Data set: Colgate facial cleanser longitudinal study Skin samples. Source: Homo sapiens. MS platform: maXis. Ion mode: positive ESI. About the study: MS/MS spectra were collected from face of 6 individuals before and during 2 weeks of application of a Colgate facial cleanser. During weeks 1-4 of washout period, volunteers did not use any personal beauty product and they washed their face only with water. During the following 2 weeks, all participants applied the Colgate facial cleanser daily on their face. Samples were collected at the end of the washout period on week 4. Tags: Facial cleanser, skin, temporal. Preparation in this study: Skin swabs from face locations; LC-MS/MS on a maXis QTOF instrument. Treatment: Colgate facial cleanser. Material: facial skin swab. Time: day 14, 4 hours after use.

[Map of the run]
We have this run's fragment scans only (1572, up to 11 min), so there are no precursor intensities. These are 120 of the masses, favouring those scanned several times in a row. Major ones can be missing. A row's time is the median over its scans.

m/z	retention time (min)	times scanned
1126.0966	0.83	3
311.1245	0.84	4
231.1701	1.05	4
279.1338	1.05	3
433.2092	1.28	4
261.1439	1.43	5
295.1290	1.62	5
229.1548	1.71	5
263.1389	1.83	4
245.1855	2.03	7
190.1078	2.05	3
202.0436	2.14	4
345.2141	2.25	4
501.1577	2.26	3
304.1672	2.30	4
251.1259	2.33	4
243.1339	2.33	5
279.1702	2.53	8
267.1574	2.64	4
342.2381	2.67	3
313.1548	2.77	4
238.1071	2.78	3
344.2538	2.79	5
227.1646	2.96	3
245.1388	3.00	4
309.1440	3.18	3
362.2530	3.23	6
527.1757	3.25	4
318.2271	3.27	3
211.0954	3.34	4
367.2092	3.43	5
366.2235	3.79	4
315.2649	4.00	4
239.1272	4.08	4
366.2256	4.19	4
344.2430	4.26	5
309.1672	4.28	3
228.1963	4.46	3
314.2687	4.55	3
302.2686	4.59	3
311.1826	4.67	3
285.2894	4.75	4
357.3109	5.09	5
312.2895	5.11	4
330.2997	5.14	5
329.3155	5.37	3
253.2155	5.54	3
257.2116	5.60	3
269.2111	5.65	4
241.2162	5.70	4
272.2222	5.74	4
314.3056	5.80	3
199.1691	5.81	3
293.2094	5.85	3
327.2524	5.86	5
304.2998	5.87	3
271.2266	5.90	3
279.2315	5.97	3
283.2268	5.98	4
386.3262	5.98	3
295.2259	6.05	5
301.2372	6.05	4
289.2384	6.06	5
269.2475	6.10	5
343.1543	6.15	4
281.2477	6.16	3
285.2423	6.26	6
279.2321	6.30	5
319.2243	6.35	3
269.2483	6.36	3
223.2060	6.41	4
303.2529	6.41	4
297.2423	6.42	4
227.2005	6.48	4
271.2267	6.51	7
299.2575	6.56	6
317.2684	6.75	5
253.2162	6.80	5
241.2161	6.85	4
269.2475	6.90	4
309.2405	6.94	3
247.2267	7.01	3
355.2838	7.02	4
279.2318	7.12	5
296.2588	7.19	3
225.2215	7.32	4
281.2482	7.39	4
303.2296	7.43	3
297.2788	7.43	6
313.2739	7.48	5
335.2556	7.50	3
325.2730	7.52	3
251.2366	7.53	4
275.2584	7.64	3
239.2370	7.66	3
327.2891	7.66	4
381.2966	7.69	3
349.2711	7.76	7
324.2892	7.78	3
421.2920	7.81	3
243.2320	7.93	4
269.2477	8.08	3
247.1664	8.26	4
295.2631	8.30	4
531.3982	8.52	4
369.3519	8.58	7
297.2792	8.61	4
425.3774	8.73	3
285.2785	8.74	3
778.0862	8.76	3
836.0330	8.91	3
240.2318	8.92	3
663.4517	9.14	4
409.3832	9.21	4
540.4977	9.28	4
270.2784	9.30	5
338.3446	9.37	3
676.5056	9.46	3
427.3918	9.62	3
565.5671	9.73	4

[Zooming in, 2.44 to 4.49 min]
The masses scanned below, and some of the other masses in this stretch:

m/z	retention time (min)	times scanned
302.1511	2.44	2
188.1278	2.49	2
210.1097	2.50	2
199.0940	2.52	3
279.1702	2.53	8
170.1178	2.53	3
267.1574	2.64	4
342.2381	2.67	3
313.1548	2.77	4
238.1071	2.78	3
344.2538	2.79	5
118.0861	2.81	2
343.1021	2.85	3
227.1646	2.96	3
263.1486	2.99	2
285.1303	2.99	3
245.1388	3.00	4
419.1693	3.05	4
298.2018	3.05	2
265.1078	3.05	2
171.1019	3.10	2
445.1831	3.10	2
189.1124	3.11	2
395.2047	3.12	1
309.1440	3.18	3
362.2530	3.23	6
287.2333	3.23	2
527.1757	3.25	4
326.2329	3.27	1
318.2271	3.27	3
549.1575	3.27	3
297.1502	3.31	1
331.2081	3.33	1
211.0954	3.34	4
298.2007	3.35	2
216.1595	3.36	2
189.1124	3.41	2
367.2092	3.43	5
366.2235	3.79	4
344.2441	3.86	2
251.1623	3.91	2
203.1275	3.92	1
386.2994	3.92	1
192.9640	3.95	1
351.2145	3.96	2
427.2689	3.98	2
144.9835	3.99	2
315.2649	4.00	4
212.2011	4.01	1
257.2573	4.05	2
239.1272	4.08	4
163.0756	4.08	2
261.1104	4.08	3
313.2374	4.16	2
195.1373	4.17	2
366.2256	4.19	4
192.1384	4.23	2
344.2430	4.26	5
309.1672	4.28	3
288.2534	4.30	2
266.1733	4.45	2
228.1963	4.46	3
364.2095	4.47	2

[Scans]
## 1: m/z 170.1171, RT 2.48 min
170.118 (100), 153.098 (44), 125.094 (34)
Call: Best ion formula, uncertain: C9H16NO2+. A better scan would help confirm this.

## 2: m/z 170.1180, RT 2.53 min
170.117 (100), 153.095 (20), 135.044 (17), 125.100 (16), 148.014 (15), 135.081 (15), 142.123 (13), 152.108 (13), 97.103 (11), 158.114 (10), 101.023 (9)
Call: Best ion formula, uncertain: C9H16NO2+.

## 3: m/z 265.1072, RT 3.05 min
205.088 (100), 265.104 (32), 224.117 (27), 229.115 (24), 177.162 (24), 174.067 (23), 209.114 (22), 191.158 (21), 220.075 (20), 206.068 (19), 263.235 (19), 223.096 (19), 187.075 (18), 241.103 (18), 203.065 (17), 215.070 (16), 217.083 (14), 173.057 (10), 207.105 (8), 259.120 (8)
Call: The ion is C14H17O5+. A better scan would help confirm this.

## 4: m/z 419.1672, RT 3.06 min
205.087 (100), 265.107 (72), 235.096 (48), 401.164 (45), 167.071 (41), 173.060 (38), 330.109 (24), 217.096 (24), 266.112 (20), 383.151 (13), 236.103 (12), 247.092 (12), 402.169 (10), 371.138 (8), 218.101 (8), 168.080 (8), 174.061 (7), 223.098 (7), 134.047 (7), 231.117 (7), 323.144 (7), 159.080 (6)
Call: [M+H]+ of C22H26O8; a weak lead is syringaresinol, COc1cc(C2OCC3C(c4cc(OC)c(O)c(OC)c4)OCC23)cc(OC)c1O or something close to it. (p = 0.65).
Fragment ions:
383.151 = C22H23O6+ loss of 2 H2O
265.107 = C14H17O5+ loss of C8H10O3
235.096 = C13H15O4+ loss of C9H12O4
223.098 = C12H15O4+ loss of C10H12O4
205.087 = C12H13O3+
173.060 = C11H9O2+
167.071 = C9H11O3+
159.080 = C11H11O+
Structure candidates, most likely first:
syringaresinol, COc1cc(C2OCC3C(c4cc(OC)c(O)c(OC)c4)OCC23)cc(OC)c1O as [M+H]+ 32%
COc1cc(C2OC(c3cc(OC)c(O)c(OC)c3)C(CO)C2CO)cc(OC)c1O as [M+H-H2O]+ 5%
other 63%

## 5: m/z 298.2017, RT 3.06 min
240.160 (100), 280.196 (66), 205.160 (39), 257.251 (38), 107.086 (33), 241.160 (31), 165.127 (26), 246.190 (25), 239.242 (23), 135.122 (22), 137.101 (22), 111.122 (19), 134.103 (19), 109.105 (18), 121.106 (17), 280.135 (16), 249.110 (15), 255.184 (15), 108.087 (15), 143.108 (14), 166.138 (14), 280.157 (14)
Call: Small ions: 143.108 C8H15O2+, 107.086 C8H11+. No confident formula. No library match.

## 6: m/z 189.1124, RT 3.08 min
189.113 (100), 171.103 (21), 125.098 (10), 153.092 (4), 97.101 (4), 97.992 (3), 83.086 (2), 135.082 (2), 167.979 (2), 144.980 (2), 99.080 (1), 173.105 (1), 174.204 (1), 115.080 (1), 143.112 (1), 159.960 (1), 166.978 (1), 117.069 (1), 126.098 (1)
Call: [M+H]+ of C9H16O4; best candidate, uncertain: Azelaic acid, O=C(O)CCCCCCCC(=O)O. A better scan would help confirm this. (p = 0.50).
Fragment ions:
189.113 = precursor
171.103 = C9H15O3+ loss of H2O
153.092 = C9H13O2+ loss of 2 H2O
135.082 = C9H11O+ loss of 3 H2O
117.069 = C9H9+
99.080 = C6H11O+ loss of C3H6O3
97.101 = C7H13+ loss of C2H4O4
83.086 = C6H11+ loss of C3H6O4
Structure candidates for C9H16O4 [M+H]+, most likely first:
Azelaic acid, O=C(O)CCCCCCCC(=O)O 50%
other 50%

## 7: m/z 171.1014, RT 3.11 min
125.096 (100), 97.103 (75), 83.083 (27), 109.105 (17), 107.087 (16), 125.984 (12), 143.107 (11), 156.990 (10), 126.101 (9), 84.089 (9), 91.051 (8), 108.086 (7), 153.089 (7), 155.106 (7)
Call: Comes out with scan 6, and together they fit one molecule, C9H16O4, as [M+H]+ there and [M+H-H2O]+ here. That would make the ion C9H15O3+.
Fragment ions:
143.107 = C8H15O2+ loss of CO
125.096 = C8H13O+ loss of CH2O2
107.087 = C8H11+ loss of CH2O2 + H2O
97.103 = C7H13+ loss of C2H2O3

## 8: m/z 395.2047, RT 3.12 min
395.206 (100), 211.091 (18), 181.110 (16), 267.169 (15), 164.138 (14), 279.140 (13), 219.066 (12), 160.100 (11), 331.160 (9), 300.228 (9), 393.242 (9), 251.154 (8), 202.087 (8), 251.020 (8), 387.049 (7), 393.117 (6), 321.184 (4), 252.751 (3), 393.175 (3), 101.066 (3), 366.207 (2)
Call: The ion is C19H32NaO7+. Another ion of the same compound would help confirm this.

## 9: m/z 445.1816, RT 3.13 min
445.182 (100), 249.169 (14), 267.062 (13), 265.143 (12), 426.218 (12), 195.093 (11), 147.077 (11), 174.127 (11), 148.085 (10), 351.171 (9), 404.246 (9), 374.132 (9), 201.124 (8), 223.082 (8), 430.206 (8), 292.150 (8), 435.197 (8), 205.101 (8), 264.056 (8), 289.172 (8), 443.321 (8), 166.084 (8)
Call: Best ion formula, uncertain: C22H30NaO8+. A better scan would help confirm this.

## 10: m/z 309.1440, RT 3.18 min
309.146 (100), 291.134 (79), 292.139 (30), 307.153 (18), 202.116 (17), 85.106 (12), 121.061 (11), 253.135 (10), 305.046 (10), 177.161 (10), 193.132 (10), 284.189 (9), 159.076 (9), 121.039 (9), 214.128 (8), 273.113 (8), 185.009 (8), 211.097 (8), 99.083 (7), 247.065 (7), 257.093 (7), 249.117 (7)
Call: Best ion formula, uncertain: C15H21N2O5+.

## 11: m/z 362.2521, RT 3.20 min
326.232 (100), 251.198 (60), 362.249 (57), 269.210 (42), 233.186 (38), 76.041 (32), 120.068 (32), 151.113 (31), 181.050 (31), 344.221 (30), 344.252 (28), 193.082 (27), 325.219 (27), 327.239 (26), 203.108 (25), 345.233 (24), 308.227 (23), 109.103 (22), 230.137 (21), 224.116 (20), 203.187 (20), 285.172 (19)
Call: Mass differences fit 2 H2O to 326.232. Small ions: 76.041 C2H6NO2+. No confident formula. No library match.

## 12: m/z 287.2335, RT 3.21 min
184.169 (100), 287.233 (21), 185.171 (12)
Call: [M+H]+ of C15H30N2O3; best candidate, uncertain: carboxymethyl-dimethyl-[3-(octanoylamino)propyl]azanium, CCCCCCCC(=O)NCCC[N+](C)(C)CC(=O)[O-]. A better scan would help confirm this. (p = 0.69).
Fragment ions:
287.233 = precursor
184.169 = C11H22NO+ loss of C4H9NO2
Structure candidates for C15H30N2O3 [M+H]+, most likely first:
carboxymethyl-dimethyl-[3-(octanoylamino)propyl]azanium, CCCCCCCC(=O)NCCC[N+](C)(C)CC(=O)[O-] 69%
other 31%

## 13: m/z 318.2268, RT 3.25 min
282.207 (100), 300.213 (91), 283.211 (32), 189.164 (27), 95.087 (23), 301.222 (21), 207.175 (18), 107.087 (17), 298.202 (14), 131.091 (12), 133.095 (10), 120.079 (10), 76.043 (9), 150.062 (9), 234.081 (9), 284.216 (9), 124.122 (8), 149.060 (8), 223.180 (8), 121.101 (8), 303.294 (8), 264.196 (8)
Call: Best ion formula, uncertain: C16H32NO5+. A better scan would help confirm this.

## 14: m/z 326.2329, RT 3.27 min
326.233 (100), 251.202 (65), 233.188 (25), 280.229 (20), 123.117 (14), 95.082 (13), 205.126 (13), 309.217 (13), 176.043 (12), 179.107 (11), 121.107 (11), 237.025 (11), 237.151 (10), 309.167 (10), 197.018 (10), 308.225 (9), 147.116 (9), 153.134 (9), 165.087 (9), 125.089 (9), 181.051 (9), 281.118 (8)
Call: The ion is C18H32NO4+.

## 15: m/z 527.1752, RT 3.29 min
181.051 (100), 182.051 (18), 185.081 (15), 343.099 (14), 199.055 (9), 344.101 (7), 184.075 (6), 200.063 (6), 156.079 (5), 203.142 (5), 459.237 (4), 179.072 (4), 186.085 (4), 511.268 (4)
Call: C24H31O13+; most likely C24H30O13 as [M+H]+. No structure assigned. (p = 0.81).
Fragment ions:
203.142 = C14H19O+
185.081 = C9H13O4+
181.051 = C9H9O4+
179.072 = C10H11O3+
Structure candidates for C24H30O13 [M+H]+, most likely first:
COc1cc(C(=O)OCC2OC(Oc3cc(OC)c(OC)c(OC)c3)C(O)C(O)C2O)cc(OC)c1O 18%
other 82%

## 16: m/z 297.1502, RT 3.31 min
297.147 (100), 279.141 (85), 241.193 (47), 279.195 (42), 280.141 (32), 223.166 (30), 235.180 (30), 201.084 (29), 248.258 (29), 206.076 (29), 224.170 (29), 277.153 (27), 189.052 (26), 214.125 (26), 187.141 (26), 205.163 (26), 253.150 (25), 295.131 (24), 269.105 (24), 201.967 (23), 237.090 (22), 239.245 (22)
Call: The ion is C19H21O3+. A better scan would help confirm this. Much of the strong signal is not assigned to this ion.

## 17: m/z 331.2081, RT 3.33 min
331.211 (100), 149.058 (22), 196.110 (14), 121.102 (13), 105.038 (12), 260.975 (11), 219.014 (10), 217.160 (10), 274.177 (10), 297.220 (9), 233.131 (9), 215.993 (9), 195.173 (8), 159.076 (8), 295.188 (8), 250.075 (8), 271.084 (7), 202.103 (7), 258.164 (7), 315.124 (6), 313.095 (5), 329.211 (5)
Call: Mass differences fit 2 H2O to 295.188. Small ions: 121.102 C9H13+. No confident formula. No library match.

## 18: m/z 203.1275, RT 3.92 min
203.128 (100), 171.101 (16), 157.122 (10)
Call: C10H19O4+; most likely C10H18O4 as [M+H]+. No structure assigned. A better scan would help confirm this. (p = 0.86).
Fragment ions:
203.128 = precursor
171.101 = C9H15O3+ loss of CH4O
157.122 = C9H17O2+ loss of CH2O2
Structure candidates for C10H18O4 [M+H]+, most likely first:
COC(=O)CCCCCCCC(=O)O 31%
other 69%

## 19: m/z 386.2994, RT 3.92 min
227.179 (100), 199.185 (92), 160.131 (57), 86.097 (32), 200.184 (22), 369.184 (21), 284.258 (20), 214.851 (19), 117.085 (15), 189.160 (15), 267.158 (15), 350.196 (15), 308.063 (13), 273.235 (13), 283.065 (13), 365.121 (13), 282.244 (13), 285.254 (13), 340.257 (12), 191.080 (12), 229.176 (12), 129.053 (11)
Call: Best ion formula, uncertain: C20H40N3O4+. Much of the strong signal is not assigned to this ion.

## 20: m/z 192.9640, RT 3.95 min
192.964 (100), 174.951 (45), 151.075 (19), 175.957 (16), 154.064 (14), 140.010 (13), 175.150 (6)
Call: Reads as inorganic or metal-containing ion. (p = 0.80)

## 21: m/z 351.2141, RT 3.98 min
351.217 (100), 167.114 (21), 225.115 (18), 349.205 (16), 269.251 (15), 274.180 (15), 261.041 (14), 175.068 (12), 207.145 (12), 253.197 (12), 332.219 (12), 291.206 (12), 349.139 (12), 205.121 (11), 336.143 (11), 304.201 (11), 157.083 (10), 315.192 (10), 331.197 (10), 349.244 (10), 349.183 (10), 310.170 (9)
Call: Best ion formula, uncertain: C20H31O5+. A better scan would help confirm this.

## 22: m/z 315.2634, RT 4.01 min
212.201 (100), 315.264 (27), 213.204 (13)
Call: [M+H]+ of C17H34N2O3; best candidate, uncertain: 2-[3-(decanoylamino)propyl-dimethylazaniumyl]acetate, CCCCCCCCCC(=O)NCCC[N+](C)(C)CC(=O)[O-]. (p = 0.68).
Fragment ions:
315.264 = precursor
212.201 = C13H26NO+ loss of C4H9NO2
Structure candidates for C17H34N2O3 [M+H]+, most likely first:
2-[3-(decanoylamino)propyl-dimethylazaniumyl]acetate, CCCCCCCCCC(=O)NCCC[N+](C)(C)CC(=O)[O-] 68%
other 32%

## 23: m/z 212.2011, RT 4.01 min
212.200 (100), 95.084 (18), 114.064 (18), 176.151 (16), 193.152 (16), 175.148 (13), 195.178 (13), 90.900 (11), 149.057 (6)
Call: Best ion formula, uncertain: C13H26NO+.

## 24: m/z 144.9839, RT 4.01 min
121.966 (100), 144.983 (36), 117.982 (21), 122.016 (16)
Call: Best ion formula, uncertain: C5H2N2NaS+. A better scan would help confirm this. Much of the strong signal is not assigned to this ion.

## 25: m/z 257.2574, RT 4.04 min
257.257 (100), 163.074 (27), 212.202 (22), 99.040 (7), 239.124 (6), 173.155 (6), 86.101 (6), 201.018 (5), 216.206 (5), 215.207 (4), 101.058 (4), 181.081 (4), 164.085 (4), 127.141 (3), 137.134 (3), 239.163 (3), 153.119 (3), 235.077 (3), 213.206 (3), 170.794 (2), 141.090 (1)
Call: The ion is C15H33N2O+. A better scan would help confirm this.

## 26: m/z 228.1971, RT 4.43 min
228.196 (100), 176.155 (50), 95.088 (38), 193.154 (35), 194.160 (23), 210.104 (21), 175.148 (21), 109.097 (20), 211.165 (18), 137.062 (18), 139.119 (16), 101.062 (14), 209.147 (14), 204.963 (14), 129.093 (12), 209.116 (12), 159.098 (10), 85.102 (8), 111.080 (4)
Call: Best ion formula, uncertain: C13H26NO2+. A better scan would help confirm this. Much of the strong signal is not assigned to this ion.

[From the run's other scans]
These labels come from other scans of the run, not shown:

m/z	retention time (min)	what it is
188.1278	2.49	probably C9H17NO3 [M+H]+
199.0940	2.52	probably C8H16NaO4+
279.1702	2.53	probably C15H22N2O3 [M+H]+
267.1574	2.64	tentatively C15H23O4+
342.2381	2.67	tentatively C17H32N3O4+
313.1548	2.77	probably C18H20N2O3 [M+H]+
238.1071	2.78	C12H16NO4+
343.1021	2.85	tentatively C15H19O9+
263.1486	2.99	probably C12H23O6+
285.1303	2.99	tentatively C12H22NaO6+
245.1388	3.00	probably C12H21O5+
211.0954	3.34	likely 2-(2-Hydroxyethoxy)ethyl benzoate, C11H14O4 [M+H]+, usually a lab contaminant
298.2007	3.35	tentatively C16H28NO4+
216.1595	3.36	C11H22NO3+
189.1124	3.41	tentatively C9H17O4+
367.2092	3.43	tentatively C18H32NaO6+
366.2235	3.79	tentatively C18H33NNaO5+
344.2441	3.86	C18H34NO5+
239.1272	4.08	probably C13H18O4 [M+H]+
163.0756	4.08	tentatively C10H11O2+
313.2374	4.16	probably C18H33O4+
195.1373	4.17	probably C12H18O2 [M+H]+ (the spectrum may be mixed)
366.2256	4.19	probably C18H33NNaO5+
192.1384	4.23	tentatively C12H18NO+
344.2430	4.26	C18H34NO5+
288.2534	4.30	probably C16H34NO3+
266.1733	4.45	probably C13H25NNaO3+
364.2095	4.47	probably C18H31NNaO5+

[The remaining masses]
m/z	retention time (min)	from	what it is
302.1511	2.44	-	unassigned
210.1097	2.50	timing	probably [M+Na]+ of the molecule that gives 188.1278 (C9H17NO3)
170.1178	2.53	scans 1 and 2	tentatively C9H16NO2+
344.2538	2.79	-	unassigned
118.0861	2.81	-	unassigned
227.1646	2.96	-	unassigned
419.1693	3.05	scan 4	tentatively syringaresinol or an isomer, C22H26O8 [M+H]+
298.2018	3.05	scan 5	unassigned
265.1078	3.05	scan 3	probably C14H17O5+
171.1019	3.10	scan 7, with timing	probably [M+H-H2O]+ of the molecule that gives 189.1124 (tentatively Azelaic acid)
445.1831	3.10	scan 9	tentatively C22H30NaO8+
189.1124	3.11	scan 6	tentatively Azelaic acid, C9H16O4 [M+H]+
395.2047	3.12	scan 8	probably C19H32NaO7+
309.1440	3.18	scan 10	tentatively C15H21N2O5+
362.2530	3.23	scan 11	unassigned
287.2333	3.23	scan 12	tentatively carboxymethyl-dimethyl-[3-(octanoylamino)propyl]azanium, C15H30N2O3 [M+H]+, usually a lab contaminant
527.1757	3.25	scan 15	probably C24H30O13 [M+H]+
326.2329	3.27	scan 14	probably C18H32NO4+
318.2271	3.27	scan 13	tentatively C16H32NO5+
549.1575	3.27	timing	probably [M+Na]+ of the molecule that gives 527.1757 (C24H30O13)
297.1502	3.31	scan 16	probably C19H21O3+ (the spectrum may be mixed)
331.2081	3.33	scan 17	unassigned
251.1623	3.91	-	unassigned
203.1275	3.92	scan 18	probably C10H18O4 [M+H]+
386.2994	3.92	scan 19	tentatively C20H40N3O4+ (the spectrum may be mixed)
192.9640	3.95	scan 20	probably an inorganic or metal-containing ion
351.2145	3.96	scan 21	tentatively C20H31O5+
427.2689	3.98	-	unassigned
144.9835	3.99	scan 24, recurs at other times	tentatively C5H2N2NaS+ (the spectrum may be mixed) (perhaps background, or a peak's tail)
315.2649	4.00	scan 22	tentatively 2-[3-(decanoylamino)propyl-dimethylazaniumyl]acetate, C17H34N2O3 [M+H]+, usually a lab contaminant
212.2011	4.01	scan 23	tentatively C13H26NO+
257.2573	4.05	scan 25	probably C15H33N2O+
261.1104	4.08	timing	probably [M+Na]+ of the molecule that gives 239.1272 (C13H18O4)
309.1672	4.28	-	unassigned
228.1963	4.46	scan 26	tentatively C13H26NO2+ (the spectrum may be mixed)

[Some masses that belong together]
- At 2.49 min, 2 masses probably come from one molecule, C9H17NO3: 188.1278 [M+H]+ and 210.1097 [M+Na]+.
- At 3.11 min, 2 masses probably come from one molecule, tentatively Azelaic acid (C9H16O4): 189.1124 [M+H]+ and 171.1019 [M+H-H2O]+.
- At 3.25 min, 2 masses probably come from one molecule, C24H30O13: 527.1757 [M+H]+ and 549.1575 [M+Na]+.
- At 4.08 min, 2 masses probably come from one molecule, C13H18O4: 239.1272 [M+H]+ and 261.1104 [M+Na]+.